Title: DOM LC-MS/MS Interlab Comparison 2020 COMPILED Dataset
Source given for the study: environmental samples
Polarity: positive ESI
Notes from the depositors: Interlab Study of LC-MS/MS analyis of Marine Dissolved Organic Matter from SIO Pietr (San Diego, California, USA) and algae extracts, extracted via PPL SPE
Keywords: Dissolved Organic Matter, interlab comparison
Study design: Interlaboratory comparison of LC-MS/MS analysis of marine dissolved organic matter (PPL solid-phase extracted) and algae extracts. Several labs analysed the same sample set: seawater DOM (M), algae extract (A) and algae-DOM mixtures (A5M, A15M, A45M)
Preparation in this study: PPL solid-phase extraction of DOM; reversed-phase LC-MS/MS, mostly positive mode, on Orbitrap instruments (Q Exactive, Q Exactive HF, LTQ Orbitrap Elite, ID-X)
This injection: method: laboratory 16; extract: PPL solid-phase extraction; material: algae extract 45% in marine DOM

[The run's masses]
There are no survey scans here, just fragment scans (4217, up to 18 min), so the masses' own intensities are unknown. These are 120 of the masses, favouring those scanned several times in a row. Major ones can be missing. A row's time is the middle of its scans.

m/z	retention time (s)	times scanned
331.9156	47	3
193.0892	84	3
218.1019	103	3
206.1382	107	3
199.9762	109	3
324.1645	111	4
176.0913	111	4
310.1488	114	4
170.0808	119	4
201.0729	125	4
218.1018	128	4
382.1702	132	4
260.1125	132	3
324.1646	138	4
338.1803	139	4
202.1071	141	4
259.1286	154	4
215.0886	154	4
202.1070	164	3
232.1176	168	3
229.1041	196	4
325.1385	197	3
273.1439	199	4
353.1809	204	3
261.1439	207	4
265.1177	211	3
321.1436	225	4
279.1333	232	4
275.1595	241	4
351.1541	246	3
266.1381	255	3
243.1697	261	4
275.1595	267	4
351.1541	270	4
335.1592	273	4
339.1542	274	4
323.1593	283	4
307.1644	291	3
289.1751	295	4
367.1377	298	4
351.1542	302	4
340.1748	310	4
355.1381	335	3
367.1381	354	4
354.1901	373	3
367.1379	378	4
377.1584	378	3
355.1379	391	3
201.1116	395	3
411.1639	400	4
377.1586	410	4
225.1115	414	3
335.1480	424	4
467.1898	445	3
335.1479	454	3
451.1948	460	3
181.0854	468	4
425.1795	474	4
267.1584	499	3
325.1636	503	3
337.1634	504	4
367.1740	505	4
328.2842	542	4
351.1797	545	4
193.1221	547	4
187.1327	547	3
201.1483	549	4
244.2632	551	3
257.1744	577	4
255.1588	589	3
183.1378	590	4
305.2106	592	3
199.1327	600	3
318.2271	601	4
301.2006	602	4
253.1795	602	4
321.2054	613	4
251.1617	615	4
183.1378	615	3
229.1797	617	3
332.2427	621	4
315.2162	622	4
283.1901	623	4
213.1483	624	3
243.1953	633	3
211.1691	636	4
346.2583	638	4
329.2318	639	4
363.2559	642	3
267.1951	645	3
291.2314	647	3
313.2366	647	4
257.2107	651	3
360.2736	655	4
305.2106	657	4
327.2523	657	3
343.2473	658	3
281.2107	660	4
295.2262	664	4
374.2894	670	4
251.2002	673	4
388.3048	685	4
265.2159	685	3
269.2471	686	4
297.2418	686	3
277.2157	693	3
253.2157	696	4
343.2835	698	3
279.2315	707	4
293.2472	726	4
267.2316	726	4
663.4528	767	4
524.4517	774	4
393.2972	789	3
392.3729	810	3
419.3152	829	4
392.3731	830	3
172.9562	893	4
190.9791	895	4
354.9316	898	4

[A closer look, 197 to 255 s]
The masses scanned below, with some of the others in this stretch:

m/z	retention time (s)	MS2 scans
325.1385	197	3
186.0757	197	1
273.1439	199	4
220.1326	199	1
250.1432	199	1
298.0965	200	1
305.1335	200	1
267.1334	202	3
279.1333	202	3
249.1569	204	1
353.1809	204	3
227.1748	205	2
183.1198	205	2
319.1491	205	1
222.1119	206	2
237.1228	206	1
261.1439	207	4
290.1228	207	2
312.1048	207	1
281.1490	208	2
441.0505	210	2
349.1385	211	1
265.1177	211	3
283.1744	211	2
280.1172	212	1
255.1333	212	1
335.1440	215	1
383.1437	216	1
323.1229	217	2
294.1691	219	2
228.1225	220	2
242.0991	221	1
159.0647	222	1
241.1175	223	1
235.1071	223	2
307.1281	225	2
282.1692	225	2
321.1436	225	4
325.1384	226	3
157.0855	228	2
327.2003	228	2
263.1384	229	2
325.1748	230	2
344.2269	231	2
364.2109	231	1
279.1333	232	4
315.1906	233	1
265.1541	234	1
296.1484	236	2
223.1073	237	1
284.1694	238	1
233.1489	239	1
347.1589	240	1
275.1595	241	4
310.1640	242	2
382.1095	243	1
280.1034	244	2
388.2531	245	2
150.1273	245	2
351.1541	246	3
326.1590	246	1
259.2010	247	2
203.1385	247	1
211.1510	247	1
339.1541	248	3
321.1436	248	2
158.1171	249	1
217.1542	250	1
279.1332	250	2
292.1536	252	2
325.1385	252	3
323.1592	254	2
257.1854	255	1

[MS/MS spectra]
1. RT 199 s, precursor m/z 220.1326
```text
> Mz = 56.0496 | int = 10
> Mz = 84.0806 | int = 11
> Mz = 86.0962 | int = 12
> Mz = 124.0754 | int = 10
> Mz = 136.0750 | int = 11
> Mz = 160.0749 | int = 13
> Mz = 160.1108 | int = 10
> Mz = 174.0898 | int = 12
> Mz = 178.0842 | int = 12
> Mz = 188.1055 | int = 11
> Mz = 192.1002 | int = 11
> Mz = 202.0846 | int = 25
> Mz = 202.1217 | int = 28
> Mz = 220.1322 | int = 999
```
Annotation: Composition C13H18NO2+; not identified further. Estimated probability 0.97.
Assigned peaks: 220.1322: C13H18NO2+ (precursor); 202.1217: C13H16NO+ (loss of H2O); 188.1055: C12H14NO+ (loss of CH4O); 160.1108: C11H14N+ (loss of C2H4O2); 160.0749: C10H10NO+ (loss of C3H8O); 136.0750: C8H10NO+ (loss of C5H8O); 124.0754: C7H10NO+ (loss of C6H8O); 86.0962: C5H12N+; 84.0806: C5H10N+; 56.0496: C3H6N+

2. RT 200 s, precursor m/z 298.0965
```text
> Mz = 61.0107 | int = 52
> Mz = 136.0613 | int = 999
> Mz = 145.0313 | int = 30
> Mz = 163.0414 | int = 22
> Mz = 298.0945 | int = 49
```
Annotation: Neutral formula C11H15N5O3S ([M+H]+); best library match 5'-methylthioadenosine, SMILES CSCC1OC(n2cnc3c(N)ncnc32)C(O)C1O. Belongs to Nucleosides, nucleotides, and analogues / 5-deoxyribonucleosides.
Assigned peaks: 298.0945: C11H16N5O3S+ (precursor); 163.0414: C6H11O3S+; 145.0313: C6H9O2S+; 136.0613: C5H6N5+ protonated adenine; 61.0107: C2H5S+

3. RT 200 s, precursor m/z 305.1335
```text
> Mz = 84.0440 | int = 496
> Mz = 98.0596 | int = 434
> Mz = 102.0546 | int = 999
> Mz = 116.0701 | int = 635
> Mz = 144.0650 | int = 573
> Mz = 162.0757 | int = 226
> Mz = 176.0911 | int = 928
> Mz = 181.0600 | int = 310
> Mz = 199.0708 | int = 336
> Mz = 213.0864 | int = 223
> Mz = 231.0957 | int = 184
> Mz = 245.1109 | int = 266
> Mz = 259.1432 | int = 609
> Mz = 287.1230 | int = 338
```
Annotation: Ion C12H21N2O7+, likely [M+H]+ of C12H20N2O7; structure open. Estimated probability 0.98. Class: Carboxylic acids and derivatives.
Assigned peaks: 287.1230: C12H19N2O6+ (loss of H2O); 213.0864: C9H13N2O4+ (loss of C3H8O3); 199.0708: C8H11N2O4+; 176.0911: C7H14NO4+; 162.0757: C6H12NO4+; 144.0650: C6H10NO3+; 116.0701: C5H10NO2+; 102.0546: C4H8NO2+; 98.0596: C5H8NO+; 84.0440: C4H6NO+

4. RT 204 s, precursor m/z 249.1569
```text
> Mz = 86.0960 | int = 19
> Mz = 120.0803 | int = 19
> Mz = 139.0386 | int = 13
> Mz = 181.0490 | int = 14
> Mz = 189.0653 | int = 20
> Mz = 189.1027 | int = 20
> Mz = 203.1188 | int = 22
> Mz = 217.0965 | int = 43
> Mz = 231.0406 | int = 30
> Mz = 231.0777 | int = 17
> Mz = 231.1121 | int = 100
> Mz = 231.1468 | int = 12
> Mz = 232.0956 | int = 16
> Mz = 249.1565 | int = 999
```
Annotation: Composition C12H22N2NaO2+; not identified further. Another ion of the same compound would help confirm this.

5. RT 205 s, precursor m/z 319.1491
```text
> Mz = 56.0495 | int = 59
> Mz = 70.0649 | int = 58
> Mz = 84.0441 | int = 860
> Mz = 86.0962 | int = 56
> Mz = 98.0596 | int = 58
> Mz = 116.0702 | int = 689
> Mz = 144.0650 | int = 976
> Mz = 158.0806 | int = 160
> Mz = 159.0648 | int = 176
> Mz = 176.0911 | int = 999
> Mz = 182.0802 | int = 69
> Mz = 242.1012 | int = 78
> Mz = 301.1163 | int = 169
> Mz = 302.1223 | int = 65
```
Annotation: Ion C13H23N2O7+, likely [M+H]+ of C13H22N2O7; structure open. Estimated probability 0.87. Class: Carboxylic acids and derivatives.
Chance of each structure for C13H22N2O7 [M+H]+: COC(=O)CCC(NC(=O)CCC(N)C(=O)OC)C(=O)OC, p=0.47; other, p=0.53
Assigned peaks: 242.1012: C11H16NO5+ (loss of C2H7NO2); 182.0802: C9H12NO3+; 176.0911: C7H14NO4+; 159.0648: C7H11O4+; 158.0806: C7H12NO3+; 144.0650: C6H10NO3+; 116.0702: C5H10NO2+; 98.0596: C5H8NO+; 86.0962: C5H12N+; 84.0441: C4H6NO+; 70.0649: C4H8N+; 56.0495: C3H6N+

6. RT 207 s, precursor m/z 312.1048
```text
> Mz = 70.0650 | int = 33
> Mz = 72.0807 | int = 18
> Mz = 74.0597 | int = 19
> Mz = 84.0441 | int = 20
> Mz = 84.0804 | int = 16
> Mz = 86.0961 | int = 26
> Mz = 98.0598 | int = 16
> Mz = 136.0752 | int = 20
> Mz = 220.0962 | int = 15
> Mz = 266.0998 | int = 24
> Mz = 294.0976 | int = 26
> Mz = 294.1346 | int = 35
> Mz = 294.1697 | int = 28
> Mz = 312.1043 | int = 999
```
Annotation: Tentative composition C12H19NNaO7+. Another ion of the same compound would help confirm this. Estimated probability 0.76.
Assigned peaks: 312.1043: C12H19NNaO7+ (precursor); 266.0998: C11H17NNaO5+ (loss of CH2O2); 220.0962: C12H14NO3+; 136.0752: C8H10NO+; 98.0598: C5H8NO+; 86.0961: C5H12N+; 84.0804: C5H10N+; 84.0441: C4H6NO+; 74.0597: C3H8NO+; 72.0807: C4H10N+; 70.0650: C4H8N+

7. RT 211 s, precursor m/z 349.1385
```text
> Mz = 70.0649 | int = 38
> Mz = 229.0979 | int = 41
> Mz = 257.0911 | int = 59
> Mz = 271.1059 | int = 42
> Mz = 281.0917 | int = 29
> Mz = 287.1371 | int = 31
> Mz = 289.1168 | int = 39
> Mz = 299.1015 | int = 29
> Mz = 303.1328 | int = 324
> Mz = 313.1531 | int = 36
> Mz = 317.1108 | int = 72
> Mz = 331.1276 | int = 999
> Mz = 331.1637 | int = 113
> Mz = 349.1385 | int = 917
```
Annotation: Ion C17H21N2O6+, likely [M+H]+ of C17H20N2O6; structure open. Estimated probability 0.91.
Assigned peaks: 349.1385: C17H21N2O6+ (precursor); 331.1276: C17H19N2O5+ (loss of H2O); 303.1328: C16H19N2O4+ (loss of CH2O2); 257.0911: C14H13N2O3+ (loss of C3H8O3)

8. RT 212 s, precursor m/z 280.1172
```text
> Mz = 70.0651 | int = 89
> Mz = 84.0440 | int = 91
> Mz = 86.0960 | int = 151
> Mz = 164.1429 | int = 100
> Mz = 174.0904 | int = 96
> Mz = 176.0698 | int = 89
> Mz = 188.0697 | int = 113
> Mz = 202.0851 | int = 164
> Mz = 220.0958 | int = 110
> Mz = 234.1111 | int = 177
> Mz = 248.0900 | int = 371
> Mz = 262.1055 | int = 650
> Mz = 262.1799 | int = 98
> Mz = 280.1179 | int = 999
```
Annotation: Composition C14H18NO5+; not identified further. Estimated probability 1.00.
Assigned peaks: 280.1179: C14H18NO5+ (precursor); 234.1111: C13H16NO3+ (loss of CH2O2); 220.0958: C12H14NO3+ (loss of C2H4O2); 202.0851: C12H12NO2+ (loss of C2H6O3); 188.0697: C11H10NO2+ (loss of C3H8O3); 176.0698: C10H10NO2+; 174.0904: C11H12NO+; 164.1429: C11H18N+; 86.0960: C5H12N+; 84.0440: C4H6NO+; 70.0651: C4H8N+

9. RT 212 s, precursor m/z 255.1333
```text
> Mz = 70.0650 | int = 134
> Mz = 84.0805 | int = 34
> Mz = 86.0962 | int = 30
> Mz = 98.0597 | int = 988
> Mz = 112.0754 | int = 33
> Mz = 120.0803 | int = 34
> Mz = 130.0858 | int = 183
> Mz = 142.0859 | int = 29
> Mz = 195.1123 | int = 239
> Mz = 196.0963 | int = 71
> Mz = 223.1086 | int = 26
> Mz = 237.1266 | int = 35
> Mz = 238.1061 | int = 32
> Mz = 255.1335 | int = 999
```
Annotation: Composition C12H19N2O4+; not identified further. Estimated probability 1.00. Class: Carboxylic acids and derivatives.
Assigned peaks: 255.1335: C12H19N2O4+ (precursor); 196.0963: C10H14NO3+ (loss of C2H5NO); 195.1123: C10H15N2O2+ (loss of C2H4O2); 130.0858: C6H12NO2+; 98.0597: C5H8NO+; 70.0650: C4H8N+

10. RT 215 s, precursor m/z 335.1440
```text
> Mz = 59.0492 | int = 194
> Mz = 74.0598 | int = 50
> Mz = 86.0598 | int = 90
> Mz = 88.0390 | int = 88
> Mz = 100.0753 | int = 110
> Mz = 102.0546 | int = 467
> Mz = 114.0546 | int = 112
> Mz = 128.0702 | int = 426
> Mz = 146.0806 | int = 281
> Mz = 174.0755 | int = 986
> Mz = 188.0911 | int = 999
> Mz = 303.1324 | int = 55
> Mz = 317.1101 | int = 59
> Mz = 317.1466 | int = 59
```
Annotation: Ion C13H23N2O8+, likely [M+H]+ of C13H22N2O8; structure open. Estimated probability 0.98. Class: Carboxylic acids and derivatives.
Chance of each structure for C13H22N2O8 [M+H]+: COC(=O)CN(CCN(CC(=O)OC)CC(=O)OC)CC(=O)O, p=0.31; other, p=0.69
Assigned peaks: 188.0911: C8H14NO4+; 174.0755: C7H12NO4+; 146.0806: C6H12NO3+; 128.0702: C6H10NO2+; 114.0546: C5H8NO2+; 102.0546: C4H8NO2+; 100.0753: C5H10NO+; 88.0390: C3H6NO2+; 86.0598: C4H8NO+; 74.0598: C3H8NO+; 59.0492: C3H7O+

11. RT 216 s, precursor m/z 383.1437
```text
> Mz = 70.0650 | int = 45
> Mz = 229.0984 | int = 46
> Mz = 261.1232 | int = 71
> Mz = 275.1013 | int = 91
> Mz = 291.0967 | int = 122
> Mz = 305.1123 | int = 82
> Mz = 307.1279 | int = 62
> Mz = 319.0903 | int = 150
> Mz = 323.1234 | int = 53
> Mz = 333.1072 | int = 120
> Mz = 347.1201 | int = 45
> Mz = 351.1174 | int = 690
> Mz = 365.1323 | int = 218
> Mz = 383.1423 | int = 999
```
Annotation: Ion C17H23N2O8+, likely [M+H]+ of C17H22N2O8; structure open. Estimated probability 0.93.
Assigned peaks: 383.1423: C17H23N2O8+ (precursor); 365.1323: C17H21N2O7+ (loss of H2O); 351.1174: C16H19N2O7+ (loss of CH4O); 333.1072: C16H17N2O6+; 323.1234: C15H19N2O6+ (loss of C2H4O2); 307.1279: C15H19N2O5+ (loss of C2H4O3); 305.1123: C15H17N2O5+ (loss of C2H6O3); 291.0967: C14H15N2O5+ (loss of C3H8O3); 275.1013: C14H15N2O4+; 261.1232: C14H17N2O3+; 70.0650: C4H8N+

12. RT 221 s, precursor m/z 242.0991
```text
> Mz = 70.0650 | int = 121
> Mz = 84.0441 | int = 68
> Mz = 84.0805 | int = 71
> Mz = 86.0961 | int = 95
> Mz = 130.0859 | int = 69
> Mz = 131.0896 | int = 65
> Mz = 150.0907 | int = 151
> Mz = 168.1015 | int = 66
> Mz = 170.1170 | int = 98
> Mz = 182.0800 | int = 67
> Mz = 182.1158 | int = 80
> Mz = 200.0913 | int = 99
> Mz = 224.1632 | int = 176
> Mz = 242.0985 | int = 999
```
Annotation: Tentative composition C9H17NNaO5+. Another ion of the same compound would help confirm this. Estimated probability 0.59.
Assigned peaks: 242.0985: C9H17NNaO5+ (precursor); 200.0913: C9H14NO4+; 182.0800: C9H12NO3+; 168.1015: C9H14NO2+; 150.0907: C9H12NO+; 130.0859: C6H12NO2+; 86.0961: C5H12N+; 84.0805: C5H10N+; 84.0441: C4H6NO+; 70.0650: C4H8N+

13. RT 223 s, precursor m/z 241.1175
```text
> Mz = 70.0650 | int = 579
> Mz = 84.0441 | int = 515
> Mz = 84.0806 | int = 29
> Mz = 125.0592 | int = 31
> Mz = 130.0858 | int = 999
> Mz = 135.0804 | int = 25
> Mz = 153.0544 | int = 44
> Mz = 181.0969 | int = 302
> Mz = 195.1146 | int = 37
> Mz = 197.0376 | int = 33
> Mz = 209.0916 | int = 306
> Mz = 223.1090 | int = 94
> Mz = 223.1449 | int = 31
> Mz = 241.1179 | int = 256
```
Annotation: Level 3: related to the [M+H]+ ion of PyroGlu-Pro, O=C1CCC(C(=O)N2CCCC2C(=O)O)N1, with +CH2 (+14.0157 Da). So [M+H]+ of C11H16N2O4. The scaffold is a hypothesis.
Assigned peaks: 241.1179: C11H17N2O4+ (precursor); 209.0916: C10H13N2O3+ (loss of CH4O); 181.0969: C9H13N2O2+ (loss of C2H4O2); 153.0544: C8H9O3+ (loss of C3H8N2O); 130.0858: C6H12NO2+; 84.0806: C5H10N+; 84.0441: C4H6NO+; 70.0650: C4H8N+

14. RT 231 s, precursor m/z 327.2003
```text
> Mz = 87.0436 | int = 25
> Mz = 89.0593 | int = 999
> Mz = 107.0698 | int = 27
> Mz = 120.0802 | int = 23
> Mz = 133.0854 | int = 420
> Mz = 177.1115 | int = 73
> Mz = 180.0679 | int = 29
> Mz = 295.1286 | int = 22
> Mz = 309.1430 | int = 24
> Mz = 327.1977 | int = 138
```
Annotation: heptaethylene glycol, OCCOCCOCCOCCOCCOCCOCCO; C14H30O8, [M+H]+. No standard was run. Estimated probability 0.93. Class: Organooxygen compounds.
Chance of each structure for C14H30O8 [M+H]+: heptaethylene glycol, OCCOCCOCCOCCOCCOCCOCCO, p=0.93; other, p=0.07
Assigned peaks: 327.1977: C14H31O8+ (precursor); 177.1115: C8H17O4+; 133.0854: C6H13O3+; 89.0593: C4H9O2+

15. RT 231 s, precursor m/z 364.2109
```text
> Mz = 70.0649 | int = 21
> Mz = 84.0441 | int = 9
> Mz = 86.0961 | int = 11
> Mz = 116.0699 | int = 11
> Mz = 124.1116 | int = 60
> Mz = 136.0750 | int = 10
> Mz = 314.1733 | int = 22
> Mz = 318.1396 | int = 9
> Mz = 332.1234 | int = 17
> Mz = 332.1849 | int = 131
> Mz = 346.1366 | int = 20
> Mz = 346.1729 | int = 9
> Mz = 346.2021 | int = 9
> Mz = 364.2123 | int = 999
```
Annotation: Tentative composition C20H30NO5+. Estimated probability 0.61.
Assigned peaks: 364.2123: C20H30NO5+ (precursor); 332.1849: C19H26NO4+ (loss of CH4O); 314.1733: C19H24NO3+; 136.0750: C8H10NO+; 124.1116: C8H14N+; 116.0699: C5H10NO2+; 86.0961: C5H12N+; 84.0441: C4H6NO+; 70.0649: C4H8N+

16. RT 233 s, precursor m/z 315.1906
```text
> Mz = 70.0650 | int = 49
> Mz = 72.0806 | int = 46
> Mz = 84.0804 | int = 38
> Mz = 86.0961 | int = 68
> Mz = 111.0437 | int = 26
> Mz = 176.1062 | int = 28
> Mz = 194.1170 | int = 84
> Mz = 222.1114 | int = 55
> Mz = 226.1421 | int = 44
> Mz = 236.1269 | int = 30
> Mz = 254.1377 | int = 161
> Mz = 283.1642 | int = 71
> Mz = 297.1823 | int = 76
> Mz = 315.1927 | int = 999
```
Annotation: Precursor loses CH4O to 283.1642. Low-mass fragments fit 111.0437 C6H7O2+, 86.0961 C5H12N+, 84.0804 C5H10N+, 72.0806 C4H10N+, 70.0650 C4H8N+. No confident formula. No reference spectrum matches.

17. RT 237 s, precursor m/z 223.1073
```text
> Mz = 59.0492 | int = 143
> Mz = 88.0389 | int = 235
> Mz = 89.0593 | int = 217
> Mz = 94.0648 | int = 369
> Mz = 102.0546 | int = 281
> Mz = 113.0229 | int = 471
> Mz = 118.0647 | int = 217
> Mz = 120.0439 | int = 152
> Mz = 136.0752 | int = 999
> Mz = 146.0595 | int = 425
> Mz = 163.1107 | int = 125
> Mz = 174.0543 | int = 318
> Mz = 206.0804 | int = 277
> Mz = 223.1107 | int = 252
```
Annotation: Ion C11H15N2O3+, likely [M+H]+ of C11H14N2O3; structure open. Estimated probability 0.95. Class: Organooxygen compounds.
Chance of each structure for C11H14N2O3 [M+H]+: methyl 2-amino-4-(2-aminophenyl)-4-oxobutanoate, COC(=O)C(N)CC(=O)c1ccccc1N (in silico), p=0.22; other, p=0.78
Assigned peaks: 206.0804: C11H12NO3+ (loss of NH3); 174.0543: C10H8NO2+; 146.0595: C9H8NO+ (loss of C2H7NO2); 136.0752: C8H10NO+ (loss of C3H5NO2); 120.0439: C7H6NO+; 118.0647: C8H8N+; 113.0229: C5H5O3+; 102.0546: C4H8NO2+; 94.0648: C6H8N+; 88.0389: C3H6NO2+; 59.0492: C3H7O+

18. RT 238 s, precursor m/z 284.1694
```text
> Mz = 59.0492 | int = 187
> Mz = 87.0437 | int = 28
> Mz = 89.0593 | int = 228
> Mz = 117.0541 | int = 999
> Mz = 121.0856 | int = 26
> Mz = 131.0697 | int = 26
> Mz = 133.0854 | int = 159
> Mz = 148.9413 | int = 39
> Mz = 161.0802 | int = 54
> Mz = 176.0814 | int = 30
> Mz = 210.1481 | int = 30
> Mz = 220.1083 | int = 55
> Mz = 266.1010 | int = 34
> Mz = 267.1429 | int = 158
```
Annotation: Ion C11H26NO7+, likely [M+NH4]+ of C11H22O7; structure open. Estimated probability 0.97. Class: Carboxylic acids and derivatives.
Chance of each structure for C11H22O7 [M+NH4]+: COC(=O)COCCOCCOCCOCCO, p=0.19; other, p=0.81
Assigned peaks: 267.1429: C11H23O7+ (loss of NH3); 133.0854: C6H13O3+; 117.0541: C5H9O3+; 89.0593: C4H9O2+; 59.0492: C3H7O+

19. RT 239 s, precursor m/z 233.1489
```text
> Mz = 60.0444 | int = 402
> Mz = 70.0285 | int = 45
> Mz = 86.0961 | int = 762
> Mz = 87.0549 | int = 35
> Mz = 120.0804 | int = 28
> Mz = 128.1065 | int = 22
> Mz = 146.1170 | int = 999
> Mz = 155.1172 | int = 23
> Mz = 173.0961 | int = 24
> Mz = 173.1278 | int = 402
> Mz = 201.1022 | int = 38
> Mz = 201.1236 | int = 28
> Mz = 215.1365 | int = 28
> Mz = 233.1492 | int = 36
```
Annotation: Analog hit: Serylleucine | CC(C)CC(NC(=O)C(N)CO)C(=O)O | [M+H]+ | delta +14.0157 | +CH2. Likely C10H20N2O4, observed as [M+H]+. Reads as one more CH2 (methylated form or homolog). The scaffold is a hypothesis.
Assigned peaks: 233.1492: C10H21N2O4+ (precursor); 201.1236: C9H17N2O3+ (loss of CH4O); 173.1278: C8H17N2O2+ (loss of C2H4O2); 155.1172: C8H15N2O+ (loss of C2H6O3); 146.1170: C7H16NO2+ (loss of C3H5NO2); 128.1065: C7H14NO+; 120.0804: C8H10N+; 87.0549: C3H7N2O+; 86.0961: C5H12N+; 70.0285: C3H4NO+; 60.0444: C2H6NO+

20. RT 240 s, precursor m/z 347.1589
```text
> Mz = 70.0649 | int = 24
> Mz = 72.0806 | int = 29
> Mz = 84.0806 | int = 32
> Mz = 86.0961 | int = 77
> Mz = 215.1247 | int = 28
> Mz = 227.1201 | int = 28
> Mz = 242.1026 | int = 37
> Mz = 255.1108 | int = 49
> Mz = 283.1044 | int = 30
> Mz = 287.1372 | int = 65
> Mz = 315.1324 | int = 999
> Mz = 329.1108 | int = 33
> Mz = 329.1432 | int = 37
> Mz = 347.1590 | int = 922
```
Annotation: Ion C18H23N2O5+, likely [M+H]+ of C18H22N2O5; structure open. Estimated probability 0.90.
Assigned peaks: 347.1590: C18H23N2O5+ (precursor); 315.1324: C17H19N2O4+ (loss of CH4O); 86.0961: C5H12N+

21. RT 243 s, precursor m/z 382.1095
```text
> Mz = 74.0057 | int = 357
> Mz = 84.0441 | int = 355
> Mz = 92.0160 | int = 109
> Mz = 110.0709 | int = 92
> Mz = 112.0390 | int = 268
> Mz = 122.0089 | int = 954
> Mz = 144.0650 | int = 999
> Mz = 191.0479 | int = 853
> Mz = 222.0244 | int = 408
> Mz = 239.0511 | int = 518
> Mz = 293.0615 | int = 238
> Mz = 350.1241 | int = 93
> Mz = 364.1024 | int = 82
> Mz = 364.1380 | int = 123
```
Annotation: Ion C13H24N3O6S2+, likely [M+H]+ of C13H23N3O6S2; structure open. Estimated probability 0.95. Class: Carboxylic acids and derivatives.
Assigned peaks: 293.0615: C10H17N2O4S2+ (loss of C3H7NO2); 239.0511: C7H15N2O3S2+; 222.0244: C7H12NO3S2+; 191.0479: C6H11N2O3S+; 144.0650: C6H10NO3+; 112.0390: C5H6NO2+; 110.0709: C5H8N3+; 92.0160: C2H6NOS+; 84.0441: C4H6NO+; 74.0057: C2H4NS+

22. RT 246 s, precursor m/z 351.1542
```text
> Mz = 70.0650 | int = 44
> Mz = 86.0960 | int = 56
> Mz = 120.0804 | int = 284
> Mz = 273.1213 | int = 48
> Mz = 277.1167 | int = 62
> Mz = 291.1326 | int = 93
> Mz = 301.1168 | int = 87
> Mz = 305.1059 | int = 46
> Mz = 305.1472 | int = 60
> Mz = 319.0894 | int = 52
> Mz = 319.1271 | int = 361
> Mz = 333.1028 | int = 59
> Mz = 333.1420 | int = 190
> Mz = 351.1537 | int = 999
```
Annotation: Likely metal adduct ion. Estimated probability 0.56.

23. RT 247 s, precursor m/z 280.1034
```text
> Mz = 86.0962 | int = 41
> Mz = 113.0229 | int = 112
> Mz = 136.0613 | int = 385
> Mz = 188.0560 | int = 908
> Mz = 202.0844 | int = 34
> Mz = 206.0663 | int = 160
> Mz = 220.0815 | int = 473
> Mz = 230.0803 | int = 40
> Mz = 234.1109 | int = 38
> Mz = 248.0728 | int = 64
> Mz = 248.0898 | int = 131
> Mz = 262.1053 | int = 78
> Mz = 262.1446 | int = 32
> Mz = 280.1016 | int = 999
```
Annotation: Precursor loses C2H4O2 to 220.0815. Low-mass fragments fit 136.0613 C5H6N5+, 113.0229 C5H5O3+. No confident formula. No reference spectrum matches.

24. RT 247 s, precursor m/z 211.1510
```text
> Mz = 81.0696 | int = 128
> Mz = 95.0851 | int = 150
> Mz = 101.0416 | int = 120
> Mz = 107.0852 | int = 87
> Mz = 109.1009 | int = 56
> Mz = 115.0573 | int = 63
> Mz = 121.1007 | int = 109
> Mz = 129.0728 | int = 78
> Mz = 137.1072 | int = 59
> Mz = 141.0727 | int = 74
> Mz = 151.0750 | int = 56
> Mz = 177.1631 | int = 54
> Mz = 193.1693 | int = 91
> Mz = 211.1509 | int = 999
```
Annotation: Composition C13H23S+; not identified further. Estimated probability 0.99.
Assigned peaks: 211.1509: C13H23S+ (precursor); 177.1631: C13H21+ (loss of H2S); 141.0727: C8H13S+ (loss of C5H10); 129.0728: C7H13S+ (loss of C6H10); 121.1007: C9H13+ (loss of C4H10S); 115.0573: C6H11S+ (loss of C7H12); 109.1009: C8H13+; 107.0852: C8H11+; 101.0416: C5H9S+; 95.0851: C7H11+; 81.0696: C6H9+

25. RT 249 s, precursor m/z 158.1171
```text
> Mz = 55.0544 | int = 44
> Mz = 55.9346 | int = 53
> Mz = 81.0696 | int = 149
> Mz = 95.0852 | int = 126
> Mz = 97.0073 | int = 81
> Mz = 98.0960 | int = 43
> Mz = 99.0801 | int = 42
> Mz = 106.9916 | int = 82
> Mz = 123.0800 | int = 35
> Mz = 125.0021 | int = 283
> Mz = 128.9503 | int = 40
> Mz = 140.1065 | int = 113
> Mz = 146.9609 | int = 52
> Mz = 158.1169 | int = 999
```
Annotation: Composition C8H16NO2+; not identified further.

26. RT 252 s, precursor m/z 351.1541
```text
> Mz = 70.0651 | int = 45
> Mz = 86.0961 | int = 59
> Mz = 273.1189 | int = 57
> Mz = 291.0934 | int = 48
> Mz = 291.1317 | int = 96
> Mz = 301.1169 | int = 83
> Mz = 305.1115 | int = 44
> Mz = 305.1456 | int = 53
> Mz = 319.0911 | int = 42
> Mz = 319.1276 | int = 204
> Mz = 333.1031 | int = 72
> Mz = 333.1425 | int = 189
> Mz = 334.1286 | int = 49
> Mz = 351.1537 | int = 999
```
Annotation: Composition C17H23N2O6+; not identified further. A better scan would help confirm this. Estimated probability 0.95.
Assigned peaks: 351.1537: C17H23N2O6+ (precursor); 334.1286: C17H20NO6+ (loss of NH3); 333.1425: C17H21N2O5+ (loss of H2O); 319.1276: C16H19N2O5+ (loss of CH4O); 305.1115: C15H17N2O5+ (loss of C2H6O); 301.1169: C16H17N2O4+; 86.0961: C5H12N+; 70.0651: C4H8N+

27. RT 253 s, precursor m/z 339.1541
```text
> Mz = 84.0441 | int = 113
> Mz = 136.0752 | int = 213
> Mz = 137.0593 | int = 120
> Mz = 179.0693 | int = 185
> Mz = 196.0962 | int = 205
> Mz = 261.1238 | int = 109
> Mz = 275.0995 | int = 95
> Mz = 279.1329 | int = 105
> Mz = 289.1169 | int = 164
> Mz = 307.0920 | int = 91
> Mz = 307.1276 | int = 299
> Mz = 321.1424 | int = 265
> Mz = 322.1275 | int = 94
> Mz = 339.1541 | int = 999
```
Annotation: Ion C16H23N2O6+, likely [M+H]+ of C16H22N2O6; structure open. Estimated probability 0.83.
Assigned peaks: 339.1541: C16H23N2O6+ (precursor); 322.1275: C16H20NO6+ (loss of NH3); 307.1276: C15H19N2O5+ (loss of CH4O); 289.1169: C15H17N2O4+; 279.1329: C14H19N2O4+ (loss of C2H4O2); 196.0962: C10H14NO3+; 179.0693: C10H11O3+; 137.0593: C8H9O2+; 136.0752: C8H10NO+; 84.0441: C4H6NO+

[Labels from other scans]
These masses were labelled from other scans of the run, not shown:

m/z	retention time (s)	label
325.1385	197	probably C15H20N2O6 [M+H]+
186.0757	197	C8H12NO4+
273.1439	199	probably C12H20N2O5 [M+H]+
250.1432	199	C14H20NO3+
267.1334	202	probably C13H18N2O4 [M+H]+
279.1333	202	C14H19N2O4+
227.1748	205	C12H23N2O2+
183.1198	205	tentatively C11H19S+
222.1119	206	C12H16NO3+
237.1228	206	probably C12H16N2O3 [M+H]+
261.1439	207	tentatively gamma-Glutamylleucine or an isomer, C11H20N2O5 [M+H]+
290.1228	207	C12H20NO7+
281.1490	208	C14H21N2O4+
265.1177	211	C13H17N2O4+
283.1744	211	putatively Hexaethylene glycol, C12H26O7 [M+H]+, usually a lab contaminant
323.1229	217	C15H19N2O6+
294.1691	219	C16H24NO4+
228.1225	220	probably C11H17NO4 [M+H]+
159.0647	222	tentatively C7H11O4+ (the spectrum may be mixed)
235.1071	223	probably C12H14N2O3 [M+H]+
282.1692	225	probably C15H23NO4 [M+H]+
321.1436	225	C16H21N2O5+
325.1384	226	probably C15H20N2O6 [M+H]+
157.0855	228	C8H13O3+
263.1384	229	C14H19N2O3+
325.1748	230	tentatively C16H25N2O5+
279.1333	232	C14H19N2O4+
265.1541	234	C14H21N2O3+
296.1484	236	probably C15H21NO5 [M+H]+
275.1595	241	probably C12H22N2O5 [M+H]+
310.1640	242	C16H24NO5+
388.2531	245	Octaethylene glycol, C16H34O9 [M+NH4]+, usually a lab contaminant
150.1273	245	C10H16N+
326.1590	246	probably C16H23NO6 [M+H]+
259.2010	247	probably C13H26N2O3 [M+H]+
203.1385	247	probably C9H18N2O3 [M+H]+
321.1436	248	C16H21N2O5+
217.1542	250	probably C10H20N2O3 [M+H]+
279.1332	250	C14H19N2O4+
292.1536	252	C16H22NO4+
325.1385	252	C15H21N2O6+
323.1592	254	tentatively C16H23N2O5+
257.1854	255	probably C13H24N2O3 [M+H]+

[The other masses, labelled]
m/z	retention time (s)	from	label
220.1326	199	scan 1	C13H18NO2+
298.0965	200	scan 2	putatively 5'-methylthioadenosine, C11H15N5O3S [M+H]+
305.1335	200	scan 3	probably C12H20N2O7 [M+H]+
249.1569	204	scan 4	probably C12H22N2NaO2+
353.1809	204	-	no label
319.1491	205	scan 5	probably C13H22N2O7 [M+H]+
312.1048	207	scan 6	tentatively C12H19NNaO7+
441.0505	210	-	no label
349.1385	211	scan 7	probably C17H20N2O6 [M+H]+
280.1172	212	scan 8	C14H18NO5+
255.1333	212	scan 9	C12H19N2O4+
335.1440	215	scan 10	probably C13H22N2O8 [M+H]+
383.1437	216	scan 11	probably C17H22N2O8 [M+H]+
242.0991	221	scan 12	tentatively C9H17NNaO5+
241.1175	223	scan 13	probably C11H16N2O4 [M+H]+
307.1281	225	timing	probably [M+H-H2O]+ of the molecule that gives 325.1384 (C15H20N2O6)
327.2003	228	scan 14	heptaethylene glycol, C14H30O8 [M+H]+, usually a lab contaminant
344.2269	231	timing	probably [M+NH4]+ of the molecule that gives 327.2003 (heptaethylene glycol), usually a lab contaminant
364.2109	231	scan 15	tentatively C20H30NO5+
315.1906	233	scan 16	no label
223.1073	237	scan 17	probably C11H14N2O3 [M+H]+
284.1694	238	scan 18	probably C11H22O7 [M+NH4]+, in a PEG-type series, so probably a contaminant
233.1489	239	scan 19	probably C10H20N2O4 [M+H]+
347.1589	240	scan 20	probably C18H22N2O5 [M+H]+
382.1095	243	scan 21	probably C13H23N3O6S2 [M+H]+
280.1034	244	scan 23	no label
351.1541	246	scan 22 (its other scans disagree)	probably a metal adduct ion
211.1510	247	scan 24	C13H23S+
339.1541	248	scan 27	probably C16H22N2O6 [M+H]+
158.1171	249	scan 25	probably C8H16NO2+

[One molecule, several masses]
- At 226 s, 2 masses probably come from one molecule, C15H20N2O6: 325.1384 [M+H]+ and 307.1281 [M+H-H2O]+.
- At 228 s, 2 masses probably come from one molecule, heptaethylene glycol (C14H30O8), usually a lab contaminant: 327.2003 [M+H]+ and 344.2269 [M+NH4]+.